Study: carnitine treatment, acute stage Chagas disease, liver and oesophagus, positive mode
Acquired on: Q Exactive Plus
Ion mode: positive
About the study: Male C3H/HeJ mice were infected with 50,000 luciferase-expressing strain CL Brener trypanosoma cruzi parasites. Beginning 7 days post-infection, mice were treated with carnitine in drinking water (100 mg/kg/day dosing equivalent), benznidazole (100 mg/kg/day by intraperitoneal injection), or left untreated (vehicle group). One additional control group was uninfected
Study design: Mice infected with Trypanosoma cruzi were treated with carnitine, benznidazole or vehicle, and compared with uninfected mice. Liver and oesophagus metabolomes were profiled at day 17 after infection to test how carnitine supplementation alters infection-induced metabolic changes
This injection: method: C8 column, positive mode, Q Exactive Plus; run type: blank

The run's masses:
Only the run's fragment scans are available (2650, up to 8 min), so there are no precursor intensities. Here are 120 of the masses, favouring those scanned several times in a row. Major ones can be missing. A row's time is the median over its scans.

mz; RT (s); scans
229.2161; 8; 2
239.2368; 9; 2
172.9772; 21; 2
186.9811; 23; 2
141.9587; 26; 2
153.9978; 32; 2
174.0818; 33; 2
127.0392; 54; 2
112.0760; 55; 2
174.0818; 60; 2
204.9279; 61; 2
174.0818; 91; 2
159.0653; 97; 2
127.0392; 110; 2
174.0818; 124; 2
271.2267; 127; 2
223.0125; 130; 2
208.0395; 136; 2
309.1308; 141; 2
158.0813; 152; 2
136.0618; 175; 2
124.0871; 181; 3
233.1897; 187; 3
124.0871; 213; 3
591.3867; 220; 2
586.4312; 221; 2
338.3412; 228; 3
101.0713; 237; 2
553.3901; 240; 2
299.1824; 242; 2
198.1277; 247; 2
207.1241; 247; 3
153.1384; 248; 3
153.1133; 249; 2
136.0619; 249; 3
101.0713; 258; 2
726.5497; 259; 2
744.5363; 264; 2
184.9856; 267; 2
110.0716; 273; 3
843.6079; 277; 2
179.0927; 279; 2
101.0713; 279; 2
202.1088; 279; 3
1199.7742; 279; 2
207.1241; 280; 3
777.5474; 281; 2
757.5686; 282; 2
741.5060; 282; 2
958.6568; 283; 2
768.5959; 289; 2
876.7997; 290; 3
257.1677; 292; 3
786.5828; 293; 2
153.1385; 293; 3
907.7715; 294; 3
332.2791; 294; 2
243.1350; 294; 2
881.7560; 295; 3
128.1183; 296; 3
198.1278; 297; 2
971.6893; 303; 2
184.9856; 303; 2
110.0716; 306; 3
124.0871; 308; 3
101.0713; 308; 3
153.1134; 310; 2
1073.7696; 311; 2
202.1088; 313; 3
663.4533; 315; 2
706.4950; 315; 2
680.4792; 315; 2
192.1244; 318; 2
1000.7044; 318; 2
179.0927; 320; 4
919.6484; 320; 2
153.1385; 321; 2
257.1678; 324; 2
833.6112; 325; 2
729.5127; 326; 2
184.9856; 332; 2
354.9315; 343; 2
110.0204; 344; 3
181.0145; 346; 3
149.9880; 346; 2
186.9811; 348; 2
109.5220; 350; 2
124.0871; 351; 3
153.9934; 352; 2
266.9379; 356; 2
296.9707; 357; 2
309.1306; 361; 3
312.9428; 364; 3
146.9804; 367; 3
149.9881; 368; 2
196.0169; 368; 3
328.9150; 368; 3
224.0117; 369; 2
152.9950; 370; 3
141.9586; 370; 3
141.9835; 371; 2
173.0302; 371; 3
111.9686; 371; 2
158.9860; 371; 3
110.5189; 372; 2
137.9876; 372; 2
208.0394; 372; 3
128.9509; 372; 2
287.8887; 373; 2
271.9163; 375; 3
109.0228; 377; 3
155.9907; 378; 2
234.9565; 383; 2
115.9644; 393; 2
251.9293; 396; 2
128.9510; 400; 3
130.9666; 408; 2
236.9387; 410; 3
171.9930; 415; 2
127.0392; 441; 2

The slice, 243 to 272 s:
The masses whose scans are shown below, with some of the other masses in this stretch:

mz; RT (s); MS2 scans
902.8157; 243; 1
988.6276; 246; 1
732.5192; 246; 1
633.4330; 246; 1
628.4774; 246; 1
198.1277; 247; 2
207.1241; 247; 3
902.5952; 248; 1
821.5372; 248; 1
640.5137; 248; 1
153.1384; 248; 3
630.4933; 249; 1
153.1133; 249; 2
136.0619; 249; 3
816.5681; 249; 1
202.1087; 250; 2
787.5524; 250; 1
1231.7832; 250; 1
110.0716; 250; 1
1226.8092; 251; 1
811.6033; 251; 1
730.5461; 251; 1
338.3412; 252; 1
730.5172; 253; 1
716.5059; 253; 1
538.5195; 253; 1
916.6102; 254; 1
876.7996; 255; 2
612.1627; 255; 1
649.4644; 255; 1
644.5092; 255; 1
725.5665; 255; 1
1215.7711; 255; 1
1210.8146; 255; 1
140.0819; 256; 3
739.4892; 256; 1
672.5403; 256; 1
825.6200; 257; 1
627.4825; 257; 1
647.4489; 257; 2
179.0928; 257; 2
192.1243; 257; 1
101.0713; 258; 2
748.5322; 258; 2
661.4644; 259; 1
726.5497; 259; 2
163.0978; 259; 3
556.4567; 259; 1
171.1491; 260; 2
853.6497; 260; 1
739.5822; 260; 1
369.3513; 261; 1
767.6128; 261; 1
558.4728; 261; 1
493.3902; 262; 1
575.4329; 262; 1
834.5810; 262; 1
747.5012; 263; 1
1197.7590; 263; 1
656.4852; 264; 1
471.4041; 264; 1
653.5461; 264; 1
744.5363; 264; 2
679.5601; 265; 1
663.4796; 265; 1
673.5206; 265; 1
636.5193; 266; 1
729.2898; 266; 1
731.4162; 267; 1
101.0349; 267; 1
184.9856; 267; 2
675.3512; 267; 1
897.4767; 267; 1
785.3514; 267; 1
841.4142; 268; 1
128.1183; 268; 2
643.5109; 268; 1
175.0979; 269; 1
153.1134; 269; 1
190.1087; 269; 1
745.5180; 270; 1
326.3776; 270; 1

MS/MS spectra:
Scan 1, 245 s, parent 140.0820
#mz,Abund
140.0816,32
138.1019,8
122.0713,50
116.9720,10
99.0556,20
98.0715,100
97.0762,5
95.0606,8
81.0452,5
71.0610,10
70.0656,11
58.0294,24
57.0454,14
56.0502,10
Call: The ion is C6H10N3O+. Confidence 0.99.
Peak formulas, by exact mass: 140.0816 = C6H10N3O+ (precursor) | 122.0713 = C6H8N3+ (H2O lost) | 99.0556 = C4H7N2O+ (C2H3N lost) | 98.0715 = C4H8N3+ (C2H2O lost) | 97.0762 = C5H9N2+ (HNCO lost) | 95.0606 = C5H7N2+ (CH3NO lost) | 81.0452 = C4H5N2+ (C2H5NO lost) | 71.0610 = C3H7N2+ (C3H3NO lost) | 70.0656 = C4H8N+ (C2H2N2O lost) | 58.0294 = C2H4NO+ (C4H6N2 lost) | 57.0454 = C2H5N2+ (C4H5NO lost) | 56.0502 = C3H6N+ (C3H4N2O lost)

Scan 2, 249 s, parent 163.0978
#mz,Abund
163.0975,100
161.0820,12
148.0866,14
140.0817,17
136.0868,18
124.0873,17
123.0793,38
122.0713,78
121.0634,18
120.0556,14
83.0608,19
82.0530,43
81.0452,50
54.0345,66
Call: The ion is C8H11N4+. Confidence 1.00.
Peak formulas, by exact mass: 163.0975 = C8H11N4+ (precursor) | 136.0868 = C7H10N3+ (HCN lost) | 124.0873 = C6H10N3+ (C2HN lost) | 123.0793 = C6H9N3+• | 122.0713 = C6H8N3+ (C2H3N lost) | 121.0634 = C6H7N3+• | 120.0556 = C6H6N3+ (C2H5N lost) | 83.0608 = C4H7N2+ (C4H4N2 lost) | 81.0452 = C4H5N2+ (C4H6N2 lost) | 54.0345 = C3H4N+ (C5H7N3 lost)

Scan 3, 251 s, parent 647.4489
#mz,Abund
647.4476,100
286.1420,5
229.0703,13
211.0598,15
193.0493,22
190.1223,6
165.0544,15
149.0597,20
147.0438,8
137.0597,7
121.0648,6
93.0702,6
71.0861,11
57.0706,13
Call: C36H64NaO8+; most likely C36H64O8 as [M+Na]+. No structure assigned. This ion alone may not settle the call. Confidence 0.72.
Peak formulas, by exact mass: 647.4476 = C36H64NaO8+ (precursor) | 286.1420 = C14H22O6+• | 229.0703 = C10H13O6+ | 211.0598 = C10H11O5+ | 193.0493 = C10H9O4+ | 165.0544 = C9H9O3+ | 149.0597 = C9H9O2+ | 147.0438 = C9H7O2+ | 137.0597 = C8H9O2+ | 121.0648 = C8H9O+ | 93.0702 = C7H9+ | 71.0861 = C5H11+ | 57.0706 = C4H9+

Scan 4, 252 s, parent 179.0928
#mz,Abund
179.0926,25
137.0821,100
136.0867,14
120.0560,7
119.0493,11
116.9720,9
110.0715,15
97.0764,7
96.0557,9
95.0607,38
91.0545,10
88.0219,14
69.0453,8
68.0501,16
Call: Best ion formula, uncertain: C8H11N4O+. Confidence 0.57.
Peak formulas, by exact mass: 179.0926 = C8H11N4O+ (precursor) | 137.0821 = C6H9N4+ (C2H2O lost) | 136.0867 = C7H10N3+ (HNCO lost) | 120.0560 = C6H6N3+ (C2H5NO lost) | 110.0715 = C5H8N3+ (C3H3NO lost) | 97.0764 = C5H9N2+ (C3H2N2O lost) | 96.0557 = C4H6N3+ (C4H5NO lost) | 95.0607 = C5H7N2+ (C3H4N2O lost) | 69.0453 = C3H5N2+ (C5H6N2O lost) | 68.0501 = C4H6N+ (C4H5N3O lost)

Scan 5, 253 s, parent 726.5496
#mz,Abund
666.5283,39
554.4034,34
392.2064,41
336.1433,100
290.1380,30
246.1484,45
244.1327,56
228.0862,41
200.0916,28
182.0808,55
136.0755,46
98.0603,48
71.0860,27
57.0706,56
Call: Mass differences fit C2H4O2 to 666.5283. Ranked ion formulas (unconfirmed): C41H76NO9+ 0.78. If right, neutral C41H75NO9, [M+H]+. Assuming C41H76NO9+: assigned ions: 666.5283 C39H72NO7+, 554.4034 C31H56NO7+, 392.2064 C21H30NO6+, 336.1433 C17H22NO6+, 290.1380 C16H20NO4+, 246.1484 C15H20NO2+, 244.1327 C15H18NO2+, 228.0862 C10H14NO5+, 200.0916 C9H14NO4+, 182.0808 C9H12NO3+, 136.0755 C8H10NO+, 98.0603 C5H8NO+, 71.0860 C5H11+, 57.0706 C4H9+. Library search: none.

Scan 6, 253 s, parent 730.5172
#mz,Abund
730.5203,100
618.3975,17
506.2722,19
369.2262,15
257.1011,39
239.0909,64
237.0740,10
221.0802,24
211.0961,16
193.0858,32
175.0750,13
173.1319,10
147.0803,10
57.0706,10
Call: Small ions: 173.1319 C13H17+, 57.0706 C4H9+. No formula scored well. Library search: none.

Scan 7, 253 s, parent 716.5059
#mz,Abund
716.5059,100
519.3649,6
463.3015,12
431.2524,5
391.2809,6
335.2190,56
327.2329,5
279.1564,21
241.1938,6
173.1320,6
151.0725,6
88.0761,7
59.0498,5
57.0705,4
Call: Small ions: 173.1320 C13H17+, 88.0761 C4H10NO+, 59.0498 C3H7O+, 57.0705 C4H9+. No formula scored well. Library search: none.

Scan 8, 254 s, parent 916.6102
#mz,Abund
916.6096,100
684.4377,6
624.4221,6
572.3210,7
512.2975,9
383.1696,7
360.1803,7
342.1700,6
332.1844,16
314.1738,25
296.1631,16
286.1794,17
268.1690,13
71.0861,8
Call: Small ions: 71.0861 C5H11+. No formula scored well. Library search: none.

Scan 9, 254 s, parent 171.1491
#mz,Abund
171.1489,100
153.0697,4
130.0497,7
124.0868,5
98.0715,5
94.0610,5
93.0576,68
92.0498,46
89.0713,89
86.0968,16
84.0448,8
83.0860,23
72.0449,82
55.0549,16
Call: C9H19N2O+; most likely C9H18N2O as [M+H]+. No structure assigned. Confidence 0.90.
Peak formulas, by exact mass: 171.1489 = C9H19N2O+ (precursor) | 93.0576 = C6H7N+• | 92.0498 = C6H6N+ | 89.0713 = C3H9N2O+ (C6H10 lost) | 86.0968 = C5H12N+ (C4H7NO lost) | 84.0448 = C4H6NO+ (C5H13N lost) | 83.0860 = C6H11+ (C3H8N2O lost) | 72.0449 = C3H6NO+ (C6H13N lost) | 55.0549 = C4H7+ (C5H12N2O lost)
Structure candidates for C9H18N2O [M+H]+, most likely first: 3-Cyclohexyl-1,1-dimethylurea, CN(C)C(=O)NC1CCCCC1, p=36% | other, p=64%

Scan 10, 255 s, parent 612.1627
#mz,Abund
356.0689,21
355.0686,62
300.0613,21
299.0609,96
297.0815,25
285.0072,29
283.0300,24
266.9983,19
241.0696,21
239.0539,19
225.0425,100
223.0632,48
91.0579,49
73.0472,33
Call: No formula scored well. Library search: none.

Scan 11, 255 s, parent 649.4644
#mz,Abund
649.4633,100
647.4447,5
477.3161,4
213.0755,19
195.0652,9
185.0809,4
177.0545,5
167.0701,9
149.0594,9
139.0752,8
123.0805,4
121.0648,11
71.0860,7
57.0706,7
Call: Small ions: 71.0860 C5H11+, 57.0706 C4H9+. No formula scored well. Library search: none.

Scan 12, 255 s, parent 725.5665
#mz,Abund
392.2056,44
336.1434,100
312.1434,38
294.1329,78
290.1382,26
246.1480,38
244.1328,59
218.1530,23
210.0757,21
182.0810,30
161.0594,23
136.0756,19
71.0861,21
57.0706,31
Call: Small ions: 71.0861 C5H11+, 57.0706 C4H9+. Ranked ion formulas (unconfirmed): C41H77N2O8+ 0.35. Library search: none.

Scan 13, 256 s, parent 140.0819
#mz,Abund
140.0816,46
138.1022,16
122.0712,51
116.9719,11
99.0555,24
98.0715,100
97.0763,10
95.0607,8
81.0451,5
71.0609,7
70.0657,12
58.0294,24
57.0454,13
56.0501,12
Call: The ion is C6H10N3O+. Confidence 0.99.
Peak formulas, by exact mass: 140.0816 = C6H10N3O+ (precursor) | 122.0712 = C6H8N3+ (H2O lost) | 99.0555 = C4H7N2O+ (C2H3N lost) | 98.0715 = C4H8N3+ (C2H2O lost) | 97.0763 = C5H9N2+ (HNCO lost) | 95.0607 = C5H7N2+ (CH3NO lost) | 81.0451 = C4H5N2+ (C2H5NO lost) | 71.0609 = C3H7N2+ (C3H3NO lost) | 70.0657 = C4H8N+ (C2H2N2O lost) | 58.0294 = C2H4NO+ (C4H6N2 lost) | 57.0454 = C2H5N2+ (C4H5NO lost) | 56.0501 = C3H6N+ (C3H4N2O lost)

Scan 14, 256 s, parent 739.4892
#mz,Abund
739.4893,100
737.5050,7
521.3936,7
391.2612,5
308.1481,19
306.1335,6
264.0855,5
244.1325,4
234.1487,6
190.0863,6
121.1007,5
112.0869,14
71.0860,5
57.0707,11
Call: Small ions: 121.1007 C9H13+, 112.0869 C5H10N3+, 71.0860 C5H11+, 57.0707 C4H9+. No formula scored well. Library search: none.

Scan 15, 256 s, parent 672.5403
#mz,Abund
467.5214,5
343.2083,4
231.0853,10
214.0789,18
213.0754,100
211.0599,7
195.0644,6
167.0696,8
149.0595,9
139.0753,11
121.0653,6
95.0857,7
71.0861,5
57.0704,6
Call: Small ions: 121.0653 C8H9O+, 95.0857 C7H11+, 57.0704 C4H9+. No formula scored well. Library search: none.

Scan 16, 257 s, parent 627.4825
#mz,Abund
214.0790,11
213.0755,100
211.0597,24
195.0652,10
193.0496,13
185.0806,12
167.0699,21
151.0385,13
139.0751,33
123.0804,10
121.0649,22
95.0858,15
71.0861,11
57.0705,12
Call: Best ion formula, uncertain: C36H67O8+. Confidence 0.53.
Peak formulas, by exact mass: 213.0755 = C10H13O5+ | 211.0597 = C10H11O5+ | 195.0652 = C10H11O4+ | 193.0496 = C10H9O4+ | 185.0806 = C9H13O4+ | 167.0699 = C9H11O3+ | 151.0385 = C8H7O3+ | 139.0751 = C8H11O2+ | 123.0804 = C8H11O+ | 121.0649 = C8H9O+ | 95.0858 = C7H11+ | 71.0861 = C5H11+ | 57.0705 = C4H9+

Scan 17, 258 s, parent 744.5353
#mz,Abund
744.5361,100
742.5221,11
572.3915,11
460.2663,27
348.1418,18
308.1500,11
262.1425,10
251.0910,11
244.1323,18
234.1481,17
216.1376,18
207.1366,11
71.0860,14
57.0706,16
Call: Small ions: 71.0860 C5H11+, 57.0706 C4H9+. No formula scored well. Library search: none.

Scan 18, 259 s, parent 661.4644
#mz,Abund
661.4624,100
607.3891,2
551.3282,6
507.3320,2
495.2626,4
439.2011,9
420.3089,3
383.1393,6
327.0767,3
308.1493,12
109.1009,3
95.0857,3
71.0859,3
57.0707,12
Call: Best ion formula, uncertain: C37H66NaO8+. The call may need more than this one scan.

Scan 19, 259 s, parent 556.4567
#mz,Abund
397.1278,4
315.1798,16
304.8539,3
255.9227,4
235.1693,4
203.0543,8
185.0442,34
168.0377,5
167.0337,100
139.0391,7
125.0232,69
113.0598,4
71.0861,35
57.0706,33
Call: Best ion formula, uncertain: C32H62NO6+. Confidence 0.67.
Peak formulas, by exact mass: 315.1798 = C16H27O6+ | 235.1693 = C15H23O2+ | 203.0543 = C8H11O6+ | 185.0442 = C8H9O5+ | 167.0337 = C8H7O4+ | 139.0391 = C7H7O3+ | 125.0232 = C6H5O3+ | 71.0861 = C5H11+ | 57.0706 = C4H9+

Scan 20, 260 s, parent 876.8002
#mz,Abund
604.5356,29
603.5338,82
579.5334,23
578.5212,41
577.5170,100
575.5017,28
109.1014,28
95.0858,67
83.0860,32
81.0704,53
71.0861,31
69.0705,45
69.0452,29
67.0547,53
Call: triacylglycerol; TG 52:2; C55H102O6; [M+NH4]+. Sum composition; the individual chains are not resolved.
Peak formulas, by exact mass: 603.5338 = C39H71O4+ | 579.5334 = C37H71O4+ | 577.5170 = C37H69O4+ | 575.5017 = C37H67O4+ | 109.1014 = C8H13+ | 95.0858 = C7H11+ | 83.0860 = C6H11+ | 81.0704 = C6H9+ | 71.0861 = C5H11+ | 69.0705 = C5H9+ | 67.0547 = C5H7+

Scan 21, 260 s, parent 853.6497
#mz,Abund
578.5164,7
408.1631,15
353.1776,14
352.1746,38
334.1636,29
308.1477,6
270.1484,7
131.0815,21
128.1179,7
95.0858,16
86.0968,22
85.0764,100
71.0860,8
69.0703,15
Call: Small ions: 131.0815 C5H11N2O2+, 128.1179 C6H14N3+, 95.0858 C7H11+, 86.0968 C5H12N+, 85.0764 C4H9N2+, 71.0860 C5H11+, 69.0703 C5H9+. Often a marker: 86.0968 (leucine or isoleucine immonium); isomers are possible. No formula scored well. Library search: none.

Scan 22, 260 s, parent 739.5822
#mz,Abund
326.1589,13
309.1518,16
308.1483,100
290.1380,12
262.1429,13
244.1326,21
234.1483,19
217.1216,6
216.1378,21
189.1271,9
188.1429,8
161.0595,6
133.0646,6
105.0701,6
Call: Small ions: 105.0701 C8H9+. Ranked ion formulas (unconfirmed): C42H79N2O8+ 0.35. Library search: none.

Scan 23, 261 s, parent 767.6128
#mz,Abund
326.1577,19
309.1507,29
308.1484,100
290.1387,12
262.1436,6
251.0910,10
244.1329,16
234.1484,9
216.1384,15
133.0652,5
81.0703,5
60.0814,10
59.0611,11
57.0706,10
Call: Small ions: 81.0703 C6H9+, 60.0814 C3H10N+, 59.0611 C2H7N2+, 57.0706 C4H9+. No formula scored well. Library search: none.

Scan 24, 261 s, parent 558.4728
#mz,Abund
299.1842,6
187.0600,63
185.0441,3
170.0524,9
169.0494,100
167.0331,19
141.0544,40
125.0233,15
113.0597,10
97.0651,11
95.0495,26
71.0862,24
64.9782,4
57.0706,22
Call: C32H64NO6+; most likely C32H60O6 as [M+NH4]+. No structure assigned. Confidence 0.80.
Peak formulas, by exact mass: 299.1842 = C16H27O5+ | 187.0600 = C8H11O5+ | 169.0494 = C8H9O4+ | 167.0331 = C8H7O4+ | 141.0544 = C7H9O3+ | 125.0233 = C6H5O3+ | 113.0597 = C6H9O2+ | 97.0651 = C6H9O+ | 95.0495 = C6H7O+ | 71.0862 = C5H11+ | 57.0706 = C4H9+

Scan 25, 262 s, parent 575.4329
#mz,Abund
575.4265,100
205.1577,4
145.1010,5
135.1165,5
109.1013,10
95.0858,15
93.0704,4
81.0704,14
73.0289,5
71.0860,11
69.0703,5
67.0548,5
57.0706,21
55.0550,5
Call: Small ions: 145.1010 C11H13+, 135.1165 C10H15+, 109.1013 C8H13+, 95.0858 C7H11+, 93.0704 C7H9+, 81.0704 C6H9+, 73.0289 C3H5O2+, 71.0860 C5H11+, 69.0703 C5H9+, 67.0548 C5H7+, 57.0706 C4H9+, 55.0550 C4H7+. No formula scored well. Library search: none.

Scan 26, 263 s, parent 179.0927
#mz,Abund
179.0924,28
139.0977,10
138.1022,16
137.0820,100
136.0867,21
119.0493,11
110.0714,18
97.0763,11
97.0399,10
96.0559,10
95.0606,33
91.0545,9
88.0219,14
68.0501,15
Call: The ion is C8H11N4O+. Confidence 0.97.
Peak formulas, by exact mass: 179.0924 = C8H11N4O+ (precursor) | 137.0820 = C6H9N4+ (C2H2O lost) | 136.0867 = C7H10N3+ (HNCO lost) | 110.0714 = C5H8N3+ (C3H3NO lost) | 97.0763 = C5H9N2+ (C3H2N2O lost) | 97.0399 = C4H5N2O+ (C4H6N2 lost) | 96.0559 = C4H6N3+ (C4H5NO lost) | 95.0606 = C5H7N2+ (C3H4N2O lost) | 68.0501 = C4H6N+ (C4H5N3O lost)

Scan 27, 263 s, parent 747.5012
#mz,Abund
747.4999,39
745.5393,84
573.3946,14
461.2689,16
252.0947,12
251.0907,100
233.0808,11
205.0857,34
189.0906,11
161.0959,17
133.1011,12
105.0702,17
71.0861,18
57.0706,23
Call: Small ions: 133.1011 C10H13+, 105.0702 C8H9+, 71.0861 C5H11+, 57.0706 C4H9+. No formula scored well. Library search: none.

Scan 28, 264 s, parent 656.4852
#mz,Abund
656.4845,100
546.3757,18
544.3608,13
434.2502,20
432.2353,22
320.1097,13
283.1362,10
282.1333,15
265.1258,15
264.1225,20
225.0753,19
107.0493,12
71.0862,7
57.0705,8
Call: Small ions: 107.0493 C7H7O+, 71.0862 C5H11+, 57.0705 C4H9+. No formula scored well. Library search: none.

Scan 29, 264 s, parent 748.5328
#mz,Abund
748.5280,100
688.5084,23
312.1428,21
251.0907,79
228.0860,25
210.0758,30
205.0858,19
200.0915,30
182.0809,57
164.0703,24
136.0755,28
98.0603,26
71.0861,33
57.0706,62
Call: Small ions: 98.0603 C5H8NO+, 71.0861 C5H11+, 57.0706 C4H9+. No formula scored well. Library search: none.

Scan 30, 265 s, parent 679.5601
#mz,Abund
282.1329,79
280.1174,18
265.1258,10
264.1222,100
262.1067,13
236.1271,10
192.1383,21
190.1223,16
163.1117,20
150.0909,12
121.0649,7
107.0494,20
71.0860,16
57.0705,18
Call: Small ions: 121.0649 C8H9O+, 107.0494 C7H7O+, 71.0860 C5H11+, 57.0705 C4H9+. Ranked ion formulas (unconfirmed): C40H75N2O6+ 0.17. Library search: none.

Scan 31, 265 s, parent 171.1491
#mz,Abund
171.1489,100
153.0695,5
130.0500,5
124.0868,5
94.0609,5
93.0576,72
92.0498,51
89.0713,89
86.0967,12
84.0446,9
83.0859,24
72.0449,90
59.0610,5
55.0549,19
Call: C9H19N2O+; most likely C9H18N2O as [M+H]+. No structure assigned. Confidence 0.90.
Peak formulas, by exact mass: 171.1489 = C9H19N2O+ (precursor) | 93.0576 = C6H7N+• | 92.0498 = C6H6N+ | 89.0713 = C3H9N2O+ (C6H10 lost) | 86.0967 = C5H12N+ (C4H7NO lost) | 84.0446 = C4H6NO+ (C5H13N lost) | 83.0859 = C6H11+ (C3H8N2O lost) | 72.0449 = C3H6NO+ (C6H13N lost) | 59.0610 = C2H7N2+ (C7H12O lost) | 55.0549 = C4H7+ (C5H12N2O lost)
Structure candidates for C9H18N2O [M+H]+, most likely first: 3-Cyclohexyl-1,1-dimethylurea, CN(C)C(=O)NC1CCCCC1, p=36% | other, p=64%

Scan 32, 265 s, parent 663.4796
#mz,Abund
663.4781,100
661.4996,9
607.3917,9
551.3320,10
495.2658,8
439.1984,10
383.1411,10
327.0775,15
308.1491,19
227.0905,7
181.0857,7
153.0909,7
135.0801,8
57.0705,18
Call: Small ions: 57.0705 C4H9+. No formula scored well. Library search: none.

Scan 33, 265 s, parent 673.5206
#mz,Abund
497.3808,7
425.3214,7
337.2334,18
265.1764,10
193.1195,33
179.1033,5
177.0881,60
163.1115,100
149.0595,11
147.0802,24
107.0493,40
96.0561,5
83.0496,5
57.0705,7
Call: Small ions: 107.0493 C7H7O+, 57.0705 C4H9+. No formula scored well. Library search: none.

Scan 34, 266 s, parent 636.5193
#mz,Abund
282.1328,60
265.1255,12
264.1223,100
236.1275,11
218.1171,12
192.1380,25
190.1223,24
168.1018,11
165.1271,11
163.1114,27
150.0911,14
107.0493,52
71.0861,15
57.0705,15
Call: Ranked ion formulas (unconfirmed): C38H70NO6+ 0.87. If right, neutral C38H66O6, [M+NH4]+. Assuming C38H70NO6+: assigned product ions: 282.1328 C14H20NO5+, 264.1223 C14H18NO4+, 236.1275 C13H18NO3+, 218.1171 C13H16NO2+, 192.1380 C12H18NO+, 190.1223 C12H16NO+, 168.1018 C9H14NO2+, 165.1271 C11H17O+, 163.1114 C11H15O+, 150.0911 C9H12NO+, 107.0493 C7H7O+, 71.0861 C5H11+, 57.0705 C4H9+. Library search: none.

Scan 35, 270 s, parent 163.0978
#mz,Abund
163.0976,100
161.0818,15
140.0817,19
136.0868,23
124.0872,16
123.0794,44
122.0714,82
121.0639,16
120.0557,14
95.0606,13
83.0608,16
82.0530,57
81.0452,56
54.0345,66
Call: The ion is C8H11N4+. Confidence 1.00.
Peak formulas, by exact mass: 163.0976 = C8H11N4+ (precursor) | 136.0868 = C7H10N3+ (HCN lost) | 124.0872 = C6H10N3+ (C2HN lost) | 123.0794 = C6H9N3+• | 122.0714 = C6H8N3+ (C2H3N lost) | 121.0639 = C6H7N3+• | 120.0557 = C6H6N3+ (C2H5N lost) | 95.0606 = C5H7N2+ (C3H4N2 lost) | 83.0608 = C4H7N2+ (C4H4N2 lost) | 81.0452 = C4H5N2+ (C4H6N2 lost) | 54.0345 = C3H4N+ (C5H7N3 lost)

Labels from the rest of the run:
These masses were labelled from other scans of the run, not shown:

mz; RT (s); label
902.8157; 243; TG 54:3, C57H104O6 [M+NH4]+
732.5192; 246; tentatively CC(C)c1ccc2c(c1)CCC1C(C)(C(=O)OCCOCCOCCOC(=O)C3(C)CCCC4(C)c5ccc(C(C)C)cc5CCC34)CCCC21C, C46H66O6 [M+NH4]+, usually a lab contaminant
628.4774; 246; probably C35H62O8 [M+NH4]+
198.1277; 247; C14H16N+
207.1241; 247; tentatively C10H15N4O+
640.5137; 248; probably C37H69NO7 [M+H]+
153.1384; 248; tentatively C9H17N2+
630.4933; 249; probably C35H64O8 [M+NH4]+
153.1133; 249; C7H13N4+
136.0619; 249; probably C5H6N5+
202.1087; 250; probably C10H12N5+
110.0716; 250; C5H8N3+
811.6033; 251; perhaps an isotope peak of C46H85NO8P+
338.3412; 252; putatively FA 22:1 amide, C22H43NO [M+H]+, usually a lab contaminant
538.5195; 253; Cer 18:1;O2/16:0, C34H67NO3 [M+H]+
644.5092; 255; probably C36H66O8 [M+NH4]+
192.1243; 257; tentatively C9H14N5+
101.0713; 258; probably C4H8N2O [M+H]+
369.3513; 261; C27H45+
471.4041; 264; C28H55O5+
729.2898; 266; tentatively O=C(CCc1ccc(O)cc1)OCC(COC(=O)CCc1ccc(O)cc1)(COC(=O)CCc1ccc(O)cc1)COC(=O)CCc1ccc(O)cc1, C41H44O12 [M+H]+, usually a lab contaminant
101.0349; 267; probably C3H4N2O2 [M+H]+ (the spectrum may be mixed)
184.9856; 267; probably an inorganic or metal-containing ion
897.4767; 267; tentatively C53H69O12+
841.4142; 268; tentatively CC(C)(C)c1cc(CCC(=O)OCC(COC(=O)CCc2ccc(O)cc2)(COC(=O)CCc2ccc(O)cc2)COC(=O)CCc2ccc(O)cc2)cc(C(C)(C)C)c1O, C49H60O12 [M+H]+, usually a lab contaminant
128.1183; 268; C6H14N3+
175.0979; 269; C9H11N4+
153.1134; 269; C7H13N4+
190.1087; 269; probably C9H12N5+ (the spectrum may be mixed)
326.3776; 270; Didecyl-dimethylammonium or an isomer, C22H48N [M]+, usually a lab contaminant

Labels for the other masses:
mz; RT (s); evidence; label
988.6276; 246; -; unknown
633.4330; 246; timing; probably [M+Na]+ of the molecule that gives 628.4774 (C35H62O8)
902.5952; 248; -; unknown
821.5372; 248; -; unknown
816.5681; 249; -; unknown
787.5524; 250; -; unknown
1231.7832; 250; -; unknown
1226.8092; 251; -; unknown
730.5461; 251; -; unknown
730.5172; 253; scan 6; unknown
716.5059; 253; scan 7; unknown
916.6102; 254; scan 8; unknown
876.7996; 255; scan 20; TG 52:2, C55H102O6 [M+NH4]+
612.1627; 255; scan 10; unknown
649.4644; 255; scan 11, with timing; probably [M+Na]+ of the molecule that gives 644.5092 (C36H66O8)
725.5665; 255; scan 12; unknown
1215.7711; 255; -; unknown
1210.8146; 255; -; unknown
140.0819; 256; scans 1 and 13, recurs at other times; C6H10N3O+ (perhaps background, or a peak's tail)
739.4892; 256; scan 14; unknown
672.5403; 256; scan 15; unknown
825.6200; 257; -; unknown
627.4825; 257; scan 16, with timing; probably [M+H]+ of the molecule that gives 644.5092 (C36H66O8)
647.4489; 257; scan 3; probably C36H64O8 [M+Na]+
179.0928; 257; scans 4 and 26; tentatively C8H11N4O+
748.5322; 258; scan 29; unknown
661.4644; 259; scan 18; tentatively C37H66NaO8+
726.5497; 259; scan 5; unknown
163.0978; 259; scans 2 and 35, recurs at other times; C8H11N4+ (perhaps background, or a peak's tail)
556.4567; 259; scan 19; tentatively C32H62NO6+
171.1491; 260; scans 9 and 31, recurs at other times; probably C9H18N2O [M+H]+ (perhaps background, or a peak's tail)
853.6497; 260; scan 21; unknown
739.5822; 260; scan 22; unknown
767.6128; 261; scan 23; unknown
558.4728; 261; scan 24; probably C32H60O6 [M+NH4]+
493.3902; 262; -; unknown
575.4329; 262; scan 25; unknown
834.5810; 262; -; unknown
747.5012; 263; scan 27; unknown
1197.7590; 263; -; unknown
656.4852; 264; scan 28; unknown
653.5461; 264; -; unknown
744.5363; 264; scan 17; unknown
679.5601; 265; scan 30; unknown
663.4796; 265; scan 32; unknown
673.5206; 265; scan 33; unknown
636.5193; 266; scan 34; unknown
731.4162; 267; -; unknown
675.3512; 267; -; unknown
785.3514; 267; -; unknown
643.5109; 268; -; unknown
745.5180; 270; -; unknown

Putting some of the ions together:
- At 246 s, 2 masses probably come from one molecule, C35H62O8: 628.4774 [M+NH4]+ and 633.4330 [M+Na]+.
- At 255 s, 3 masses probably come from one molecule, C36H66O8: 644.5092 [M+NH4]+, 627.4825 [M+H]+ and 649.4644 [M+Na]+.